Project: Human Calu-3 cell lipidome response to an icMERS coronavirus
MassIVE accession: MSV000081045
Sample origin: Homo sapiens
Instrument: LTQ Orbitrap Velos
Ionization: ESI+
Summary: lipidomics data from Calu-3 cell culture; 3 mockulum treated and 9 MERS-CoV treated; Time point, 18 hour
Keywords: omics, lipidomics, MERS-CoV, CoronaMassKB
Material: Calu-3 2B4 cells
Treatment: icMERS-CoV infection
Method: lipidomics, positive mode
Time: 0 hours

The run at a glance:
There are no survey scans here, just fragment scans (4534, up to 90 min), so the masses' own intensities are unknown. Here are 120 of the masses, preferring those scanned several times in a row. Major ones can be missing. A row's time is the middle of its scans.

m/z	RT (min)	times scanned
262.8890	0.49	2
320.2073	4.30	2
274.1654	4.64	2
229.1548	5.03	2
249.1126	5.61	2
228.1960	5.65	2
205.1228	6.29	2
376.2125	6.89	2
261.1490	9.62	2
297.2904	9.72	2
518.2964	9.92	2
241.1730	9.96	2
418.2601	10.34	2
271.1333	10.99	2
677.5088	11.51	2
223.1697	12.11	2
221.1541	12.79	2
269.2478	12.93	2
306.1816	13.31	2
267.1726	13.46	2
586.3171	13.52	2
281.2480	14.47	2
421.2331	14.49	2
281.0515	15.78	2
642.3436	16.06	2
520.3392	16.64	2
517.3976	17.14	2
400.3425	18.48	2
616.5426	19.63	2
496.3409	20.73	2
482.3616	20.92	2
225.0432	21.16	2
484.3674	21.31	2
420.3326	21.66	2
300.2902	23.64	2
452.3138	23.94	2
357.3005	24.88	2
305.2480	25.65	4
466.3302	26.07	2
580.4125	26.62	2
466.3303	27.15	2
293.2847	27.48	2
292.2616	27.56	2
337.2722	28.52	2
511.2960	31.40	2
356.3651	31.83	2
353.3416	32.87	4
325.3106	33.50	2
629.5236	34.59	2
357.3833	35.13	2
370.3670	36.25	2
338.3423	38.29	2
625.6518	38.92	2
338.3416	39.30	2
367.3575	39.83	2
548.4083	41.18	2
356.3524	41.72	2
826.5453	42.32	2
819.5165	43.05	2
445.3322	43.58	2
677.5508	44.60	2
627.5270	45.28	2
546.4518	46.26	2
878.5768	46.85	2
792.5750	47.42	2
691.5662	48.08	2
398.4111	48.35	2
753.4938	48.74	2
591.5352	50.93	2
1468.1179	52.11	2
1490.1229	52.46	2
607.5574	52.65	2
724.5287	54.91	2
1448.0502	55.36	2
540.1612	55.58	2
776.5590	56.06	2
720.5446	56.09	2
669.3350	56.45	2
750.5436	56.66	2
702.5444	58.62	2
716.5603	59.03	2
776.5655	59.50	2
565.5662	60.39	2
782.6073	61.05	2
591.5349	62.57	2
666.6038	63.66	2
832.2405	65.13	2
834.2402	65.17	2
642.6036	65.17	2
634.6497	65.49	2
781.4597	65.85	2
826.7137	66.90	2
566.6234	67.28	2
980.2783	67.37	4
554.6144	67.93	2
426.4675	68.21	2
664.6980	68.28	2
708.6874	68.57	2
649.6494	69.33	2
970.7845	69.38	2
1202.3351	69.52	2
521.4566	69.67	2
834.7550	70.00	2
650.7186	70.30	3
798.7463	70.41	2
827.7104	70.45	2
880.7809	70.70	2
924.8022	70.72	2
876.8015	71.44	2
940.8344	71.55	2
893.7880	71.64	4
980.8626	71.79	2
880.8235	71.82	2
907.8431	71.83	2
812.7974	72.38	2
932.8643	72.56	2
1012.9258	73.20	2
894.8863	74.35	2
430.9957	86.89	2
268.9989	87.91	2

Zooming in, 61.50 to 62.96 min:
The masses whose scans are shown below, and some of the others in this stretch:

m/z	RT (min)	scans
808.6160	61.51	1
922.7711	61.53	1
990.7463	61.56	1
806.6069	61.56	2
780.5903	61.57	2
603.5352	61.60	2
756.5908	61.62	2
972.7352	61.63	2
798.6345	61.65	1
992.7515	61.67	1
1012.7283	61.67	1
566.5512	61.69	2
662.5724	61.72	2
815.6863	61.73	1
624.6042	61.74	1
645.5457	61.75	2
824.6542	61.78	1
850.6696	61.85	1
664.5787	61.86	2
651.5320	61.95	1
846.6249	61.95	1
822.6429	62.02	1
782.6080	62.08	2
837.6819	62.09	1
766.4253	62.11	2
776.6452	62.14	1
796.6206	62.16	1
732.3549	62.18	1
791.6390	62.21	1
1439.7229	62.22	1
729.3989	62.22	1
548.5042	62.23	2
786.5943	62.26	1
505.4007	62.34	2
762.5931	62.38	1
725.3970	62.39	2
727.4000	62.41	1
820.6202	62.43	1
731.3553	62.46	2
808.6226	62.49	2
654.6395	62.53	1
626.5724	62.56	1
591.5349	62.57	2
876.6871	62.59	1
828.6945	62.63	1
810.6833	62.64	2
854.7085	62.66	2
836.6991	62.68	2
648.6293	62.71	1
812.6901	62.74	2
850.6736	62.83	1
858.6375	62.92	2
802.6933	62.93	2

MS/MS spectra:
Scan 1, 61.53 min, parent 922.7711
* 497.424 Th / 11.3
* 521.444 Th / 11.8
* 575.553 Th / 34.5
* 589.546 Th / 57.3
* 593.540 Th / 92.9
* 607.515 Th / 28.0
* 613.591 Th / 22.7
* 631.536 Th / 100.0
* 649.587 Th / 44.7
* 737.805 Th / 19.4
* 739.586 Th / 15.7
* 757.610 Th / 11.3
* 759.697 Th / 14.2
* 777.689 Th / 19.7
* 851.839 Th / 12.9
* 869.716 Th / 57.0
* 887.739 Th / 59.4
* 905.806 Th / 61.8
The ion is C55H104NO9+. This scan alone may not settle the call.

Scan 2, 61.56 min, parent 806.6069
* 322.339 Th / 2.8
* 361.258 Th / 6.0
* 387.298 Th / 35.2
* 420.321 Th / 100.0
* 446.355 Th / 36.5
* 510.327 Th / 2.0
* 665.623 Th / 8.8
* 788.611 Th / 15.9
The ion is C47H85NO7P+.

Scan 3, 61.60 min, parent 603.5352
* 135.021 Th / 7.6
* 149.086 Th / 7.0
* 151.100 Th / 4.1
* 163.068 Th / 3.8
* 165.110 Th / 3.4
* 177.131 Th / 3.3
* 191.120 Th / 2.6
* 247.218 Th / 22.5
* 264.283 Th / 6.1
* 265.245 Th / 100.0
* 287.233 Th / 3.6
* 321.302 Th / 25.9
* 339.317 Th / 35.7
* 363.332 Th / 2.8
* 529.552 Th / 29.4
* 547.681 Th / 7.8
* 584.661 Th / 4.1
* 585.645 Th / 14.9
Ion formula probably C39H71O4+. Much of the strong signal is not assigned to this ion.

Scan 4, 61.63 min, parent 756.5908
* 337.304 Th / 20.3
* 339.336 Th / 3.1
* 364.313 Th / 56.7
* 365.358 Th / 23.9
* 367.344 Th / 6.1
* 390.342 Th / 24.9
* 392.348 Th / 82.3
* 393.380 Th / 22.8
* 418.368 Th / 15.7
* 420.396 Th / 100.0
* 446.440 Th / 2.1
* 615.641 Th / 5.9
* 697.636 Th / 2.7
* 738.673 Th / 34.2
Ion formula probably C43H83NO7P+. This scan alone may not settle the call. Estimated probability 0.73.
Annotated peaks: m/z 418.368 C27H48NO2+

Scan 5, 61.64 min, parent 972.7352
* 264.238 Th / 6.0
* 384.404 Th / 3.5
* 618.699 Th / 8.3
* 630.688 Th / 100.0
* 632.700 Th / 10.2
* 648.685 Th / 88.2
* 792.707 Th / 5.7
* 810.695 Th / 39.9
The ion is C54H102NO13+. This scan alone may not settle the call.

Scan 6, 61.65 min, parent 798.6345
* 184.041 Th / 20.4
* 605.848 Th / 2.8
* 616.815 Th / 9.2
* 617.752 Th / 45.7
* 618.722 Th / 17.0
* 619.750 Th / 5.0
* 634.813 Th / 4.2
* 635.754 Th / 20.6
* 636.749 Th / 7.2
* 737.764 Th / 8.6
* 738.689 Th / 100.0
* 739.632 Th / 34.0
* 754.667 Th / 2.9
Ion formula probably C46H89NO7P+. This scan alone may not settle the call. Much of the strong signal is not assigned to this ion.

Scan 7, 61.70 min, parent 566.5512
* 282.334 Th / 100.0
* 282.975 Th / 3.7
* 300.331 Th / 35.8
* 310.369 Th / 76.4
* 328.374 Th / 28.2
The ion is C36H72NO3+. This scan alone may not settle the call. Much of the strong signal is not assigned to this ion.

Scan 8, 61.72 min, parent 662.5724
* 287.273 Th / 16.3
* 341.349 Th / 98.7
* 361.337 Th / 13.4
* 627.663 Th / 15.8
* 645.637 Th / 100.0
Ion formula probably C41H76NO5+. This scan alone may not settle the call. Much of the strong signal is not assigned to this ion.

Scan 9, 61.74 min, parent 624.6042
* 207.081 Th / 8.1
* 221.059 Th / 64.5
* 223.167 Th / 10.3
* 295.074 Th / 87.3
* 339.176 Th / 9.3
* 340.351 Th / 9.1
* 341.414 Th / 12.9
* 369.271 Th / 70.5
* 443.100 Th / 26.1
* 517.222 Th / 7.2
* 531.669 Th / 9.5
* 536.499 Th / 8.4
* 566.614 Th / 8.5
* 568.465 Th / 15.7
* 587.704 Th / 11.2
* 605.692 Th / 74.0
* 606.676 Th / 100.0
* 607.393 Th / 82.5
Reads as siloxane background ion. This scan alone may not settle the call. Estimated probability 0.93.

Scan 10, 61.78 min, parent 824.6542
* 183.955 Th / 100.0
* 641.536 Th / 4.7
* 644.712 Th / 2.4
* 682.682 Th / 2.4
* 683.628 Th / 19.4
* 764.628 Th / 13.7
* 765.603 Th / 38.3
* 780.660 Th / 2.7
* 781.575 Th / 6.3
Ion formula probably C48H91NO7P+. This scan alone may not settle the call. Estimated probability 0.70.
Annotated peaks: m/z 765.603 C45H84NO6P+•

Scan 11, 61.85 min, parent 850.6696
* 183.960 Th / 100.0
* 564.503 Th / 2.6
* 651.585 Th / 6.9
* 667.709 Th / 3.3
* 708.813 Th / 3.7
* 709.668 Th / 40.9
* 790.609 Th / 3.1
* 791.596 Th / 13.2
Ion formula probably C50H93NO7P+. This scan alone may not settle the call.

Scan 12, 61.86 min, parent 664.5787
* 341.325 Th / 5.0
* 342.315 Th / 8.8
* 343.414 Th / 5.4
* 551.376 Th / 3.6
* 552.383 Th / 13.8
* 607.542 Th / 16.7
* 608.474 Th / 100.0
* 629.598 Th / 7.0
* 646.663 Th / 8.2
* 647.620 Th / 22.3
Ion formula probably C41H76NO5+. What was isolated is the M+2 isotope of that ion.

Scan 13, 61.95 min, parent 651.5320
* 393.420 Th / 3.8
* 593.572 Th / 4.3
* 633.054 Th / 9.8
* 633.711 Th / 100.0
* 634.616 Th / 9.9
Reads as inorganic or metal-containing ion. Estimated probability 0.65.

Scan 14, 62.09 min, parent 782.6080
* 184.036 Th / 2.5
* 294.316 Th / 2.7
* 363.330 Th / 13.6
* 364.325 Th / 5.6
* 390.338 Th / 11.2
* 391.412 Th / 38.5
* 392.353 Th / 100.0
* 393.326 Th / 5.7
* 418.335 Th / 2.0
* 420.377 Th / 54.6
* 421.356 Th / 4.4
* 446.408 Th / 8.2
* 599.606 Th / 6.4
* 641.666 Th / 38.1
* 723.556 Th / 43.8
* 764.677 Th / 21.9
The ion is C45H85NO7P+. Estimated probability 0.93. Likely class: Glycerophospholipids. This scan alone may not settle the call.
Annotated peaks: m/z 723.556 C42H78NO6P+•; m/z 392.353 C25H46NO2+; m/z 390.338 C25H44NO2+

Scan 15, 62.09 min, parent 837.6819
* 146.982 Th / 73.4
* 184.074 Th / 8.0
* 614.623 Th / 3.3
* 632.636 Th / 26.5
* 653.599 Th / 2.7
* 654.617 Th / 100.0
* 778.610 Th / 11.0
Likely the lipid SM 42:1;O2 (C47H95N2O6P, [M+Na]+). Estimated probability 0.80.
Annotated peaks: m/z 778.610 C44H86NNaO6P+; m/z 632.636 C42H82NO2+; m/z 146.982 C2H5NaO4P+

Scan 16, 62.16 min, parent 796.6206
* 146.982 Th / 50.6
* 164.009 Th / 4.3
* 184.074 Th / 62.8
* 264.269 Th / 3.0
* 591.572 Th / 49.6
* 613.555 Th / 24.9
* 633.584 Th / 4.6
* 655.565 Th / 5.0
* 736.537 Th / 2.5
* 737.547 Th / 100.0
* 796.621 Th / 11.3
Ion formula probably C44H88NNaO7P+. Estimated probability 0.80. Likely class: Glycerophospholipids.
Annotated peaks: m/z 796.621 C44H88NNaO7P+ precursor; m/z 737.547 C41H79NaO7P+; m/z 633.584 C41H77O4+; m/z 164.009 C2H8NNaO4P+; m/z 146.982 C2H5NaO4P+

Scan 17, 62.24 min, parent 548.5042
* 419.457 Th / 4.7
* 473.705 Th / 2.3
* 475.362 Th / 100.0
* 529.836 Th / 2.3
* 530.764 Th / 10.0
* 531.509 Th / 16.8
Ion formula probably C35H66NO3+. This scan alone may not settle the call. Much of the strong signal is not assigned to this ion.

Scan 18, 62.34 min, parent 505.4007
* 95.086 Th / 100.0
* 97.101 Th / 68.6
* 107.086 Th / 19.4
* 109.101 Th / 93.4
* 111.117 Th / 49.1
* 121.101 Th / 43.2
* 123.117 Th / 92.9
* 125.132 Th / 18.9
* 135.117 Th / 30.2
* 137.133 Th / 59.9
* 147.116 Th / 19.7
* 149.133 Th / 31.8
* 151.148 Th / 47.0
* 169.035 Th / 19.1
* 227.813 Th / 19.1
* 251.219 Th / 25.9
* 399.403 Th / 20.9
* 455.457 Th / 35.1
Ion formula probably C30H53N2O4+. This scan alone may not settle the call. Estimated probability 0.80.
Annotated peaks: m/z 151.148 C11H19+; m/z 149.133 C11H17+; m/z 137.133 C10H17+; m/z 135.117 C10H15+; m/z 125.132 C9H17+; m/z 123.117 C9H15+; m/z 121.101 C9H13+; m/z 111.117 C8H15+; m/z 109.101 C8H13+; m/z 107.086 C8H11+; m/z 97.101 C7H13+; m/z 95.086 C7H11+

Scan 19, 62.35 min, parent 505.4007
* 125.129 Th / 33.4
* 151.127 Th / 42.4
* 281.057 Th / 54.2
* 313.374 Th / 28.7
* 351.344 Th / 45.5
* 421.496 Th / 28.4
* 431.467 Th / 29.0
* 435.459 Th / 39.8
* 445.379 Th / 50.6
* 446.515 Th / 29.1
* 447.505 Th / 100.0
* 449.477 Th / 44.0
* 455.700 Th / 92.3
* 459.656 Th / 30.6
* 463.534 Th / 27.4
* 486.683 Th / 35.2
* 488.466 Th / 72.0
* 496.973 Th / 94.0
Ion formula probably C30H53N2O4+. This scan alone may not settle the call.

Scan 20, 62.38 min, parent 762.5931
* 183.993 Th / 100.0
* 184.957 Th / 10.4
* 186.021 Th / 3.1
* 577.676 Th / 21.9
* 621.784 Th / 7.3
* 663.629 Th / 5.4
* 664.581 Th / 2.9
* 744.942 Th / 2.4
Ion formula probably C42H83NO8P+. What was isolated is the M+2 isotope of that ion. Estimated probability 0.74.

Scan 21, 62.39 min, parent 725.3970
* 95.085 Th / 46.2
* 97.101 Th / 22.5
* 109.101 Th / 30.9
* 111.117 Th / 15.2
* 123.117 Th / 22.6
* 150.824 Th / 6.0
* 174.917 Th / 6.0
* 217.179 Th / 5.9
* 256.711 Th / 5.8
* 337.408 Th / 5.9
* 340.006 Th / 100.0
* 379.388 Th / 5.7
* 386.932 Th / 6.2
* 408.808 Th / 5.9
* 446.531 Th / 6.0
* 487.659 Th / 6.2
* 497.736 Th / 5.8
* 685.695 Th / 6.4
Low-mass fragments fit 123.117 C9H15+, 111.117 C8H15+, 109.101 C8H13+, 97.101 C7H13+, 95.085 C7H11+.

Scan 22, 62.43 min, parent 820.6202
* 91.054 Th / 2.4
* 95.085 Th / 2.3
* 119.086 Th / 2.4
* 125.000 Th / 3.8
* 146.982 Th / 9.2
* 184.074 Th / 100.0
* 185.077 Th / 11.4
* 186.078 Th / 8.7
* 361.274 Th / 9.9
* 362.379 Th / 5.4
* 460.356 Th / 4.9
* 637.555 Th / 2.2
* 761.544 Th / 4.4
Likely the lipid PC O-40:6 (C48H86NO7P, [M+H]+). This scan alone may not settle the call. Estimated probability 0.73.
Annotated peaks: m/z 460.356 C25H51NO4P+; m/z 362.379 C25H48N+; m/z 361.274 C23H37O3+; m/z 184.074 C5H15NO4P+

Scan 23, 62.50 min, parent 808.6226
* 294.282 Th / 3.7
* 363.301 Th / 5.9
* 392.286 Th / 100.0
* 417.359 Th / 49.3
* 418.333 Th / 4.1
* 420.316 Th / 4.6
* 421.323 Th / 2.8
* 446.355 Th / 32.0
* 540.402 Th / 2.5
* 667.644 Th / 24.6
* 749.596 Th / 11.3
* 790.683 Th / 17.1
Ion formula probably C47H87NO7P+. Estimated probability 0.87. Likely class: Glycerophospholipids. This scan alone may not settle the call.
Annotated peaks: m/z 418.333 C26H44NO3+

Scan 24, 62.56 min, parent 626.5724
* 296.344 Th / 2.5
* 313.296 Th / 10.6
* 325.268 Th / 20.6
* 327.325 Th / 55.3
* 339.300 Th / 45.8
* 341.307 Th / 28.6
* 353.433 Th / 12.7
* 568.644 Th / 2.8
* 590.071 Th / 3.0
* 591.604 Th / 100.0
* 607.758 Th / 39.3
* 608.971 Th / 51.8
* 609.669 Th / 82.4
Ion formula probably C38H76NO5+.

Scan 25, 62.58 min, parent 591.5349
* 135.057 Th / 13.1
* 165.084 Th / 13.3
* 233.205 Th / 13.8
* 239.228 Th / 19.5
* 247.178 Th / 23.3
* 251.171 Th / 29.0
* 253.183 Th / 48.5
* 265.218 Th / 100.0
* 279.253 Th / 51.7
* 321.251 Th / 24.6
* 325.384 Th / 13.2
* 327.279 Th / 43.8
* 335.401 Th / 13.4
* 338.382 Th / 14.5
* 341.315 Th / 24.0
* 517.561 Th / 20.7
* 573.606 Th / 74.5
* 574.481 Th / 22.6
Ion formula probably C38H71O4+.

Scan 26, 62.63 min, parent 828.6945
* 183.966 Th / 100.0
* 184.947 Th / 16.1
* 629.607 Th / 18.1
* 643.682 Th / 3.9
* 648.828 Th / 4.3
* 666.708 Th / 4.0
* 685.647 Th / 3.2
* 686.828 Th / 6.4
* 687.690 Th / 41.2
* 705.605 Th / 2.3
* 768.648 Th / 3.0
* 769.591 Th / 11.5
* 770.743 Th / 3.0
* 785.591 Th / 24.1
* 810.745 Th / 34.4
Ion formula probably C48H94NO9+. This scan alone may not settle the call. Much of the strong signal is not assigned to this ion.

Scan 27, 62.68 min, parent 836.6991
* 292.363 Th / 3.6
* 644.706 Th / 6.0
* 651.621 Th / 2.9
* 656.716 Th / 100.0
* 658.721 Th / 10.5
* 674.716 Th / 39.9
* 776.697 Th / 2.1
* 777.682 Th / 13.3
The ion is C50H94NO8+. This scan alone may not settle the call.

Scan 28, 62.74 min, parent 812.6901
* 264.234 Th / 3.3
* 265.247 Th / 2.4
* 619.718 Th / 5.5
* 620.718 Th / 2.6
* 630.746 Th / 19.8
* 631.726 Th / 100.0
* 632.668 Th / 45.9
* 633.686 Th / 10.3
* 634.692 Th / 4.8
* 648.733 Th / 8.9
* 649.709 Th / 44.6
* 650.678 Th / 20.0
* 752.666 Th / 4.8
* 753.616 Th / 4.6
Ion formula probably C48H92NO8+. What was isolated is the M+2 isotope of that ion.

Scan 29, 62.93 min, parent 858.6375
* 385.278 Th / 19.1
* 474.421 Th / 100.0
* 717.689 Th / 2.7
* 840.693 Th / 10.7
Tentatively the lipid PE 46:6 (C51H90NO8P, [M+H-H2O]+). This scan alone may not settle the call. Estimated probability 0.70.
Annotated peaks: m/z 385.278 C28H35N+•

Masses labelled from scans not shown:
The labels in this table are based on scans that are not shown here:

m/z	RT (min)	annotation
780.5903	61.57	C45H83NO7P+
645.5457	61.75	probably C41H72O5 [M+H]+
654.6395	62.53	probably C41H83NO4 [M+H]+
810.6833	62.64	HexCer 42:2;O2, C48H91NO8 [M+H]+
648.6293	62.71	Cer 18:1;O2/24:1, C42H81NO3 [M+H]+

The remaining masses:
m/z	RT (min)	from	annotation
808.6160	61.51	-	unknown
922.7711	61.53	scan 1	probably C55H104NO9+
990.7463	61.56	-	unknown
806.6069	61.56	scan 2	probably C47H85NO7P+
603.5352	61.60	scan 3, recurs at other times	tentatively C39H71O4+ (the spectrum may be mixed) (perhaps background, or a peak's tail)
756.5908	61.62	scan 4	tentatively C43H83NO7P+
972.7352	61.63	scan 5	probably C54H102NO13+
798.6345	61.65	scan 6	tentatively C46H89NO7P+ (the spectrum may be mixed)
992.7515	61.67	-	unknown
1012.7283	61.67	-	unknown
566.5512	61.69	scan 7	probably C36H72NO3+ (the spectrum may be mixed)
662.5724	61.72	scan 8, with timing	probably [M+NH4]+ of the molecule that gives 645.5457 (C41H72O5)
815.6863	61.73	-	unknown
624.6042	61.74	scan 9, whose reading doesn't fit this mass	unknown
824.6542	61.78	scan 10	tentatively C48H91NO7P+
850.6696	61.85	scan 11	tentatively C50H93NO7P+
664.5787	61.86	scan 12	perhaps an isotope peak of C41H76NO5+
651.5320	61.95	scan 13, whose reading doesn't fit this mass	unknown
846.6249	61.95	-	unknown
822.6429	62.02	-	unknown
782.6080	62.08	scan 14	probably C45H85NO7P+
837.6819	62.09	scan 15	likely SM 42:1;O2, C47H95N2O6P [M+Na]+
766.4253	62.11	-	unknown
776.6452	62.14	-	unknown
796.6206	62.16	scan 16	tentatively C44H88NNaO7P+
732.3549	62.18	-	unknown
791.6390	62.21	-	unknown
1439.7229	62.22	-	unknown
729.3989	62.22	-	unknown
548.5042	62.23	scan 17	tentatively C35H66NO3+ (the spectrum may be mixed)
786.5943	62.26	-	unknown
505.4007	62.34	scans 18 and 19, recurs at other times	tentatively C30H53N2O4+ (perhaps background, or a peak's tail)
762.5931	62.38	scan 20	perhaps an isotope peak of C42H83NO8P+
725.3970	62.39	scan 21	unknown
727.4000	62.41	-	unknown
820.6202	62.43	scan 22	likely PC O-40:6, C48H86NO7P [M+H]+
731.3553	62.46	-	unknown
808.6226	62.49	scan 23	tentatively C47H87NO7P+
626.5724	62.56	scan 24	tentatively C38H76NO5+
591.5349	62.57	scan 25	tentatively C38H71O4+
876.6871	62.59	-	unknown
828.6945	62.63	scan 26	tentatively C48H94NO9+ (the spectrum may be mixed)
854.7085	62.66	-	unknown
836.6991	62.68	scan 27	probably C50H94NO8+
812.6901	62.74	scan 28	perhaps an isotope peak of C48H92NO8+
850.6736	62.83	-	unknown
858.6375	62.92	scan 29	tentatively PE 46:6, C51H90NO8P [M+H-H2O]+
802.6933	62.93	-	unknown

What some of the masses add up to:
- At 61.75 min, 2 masses probably come from one molecule, C41H72O5: 645.5457 [M+H]+ and 662.5724 [M+NH4]+.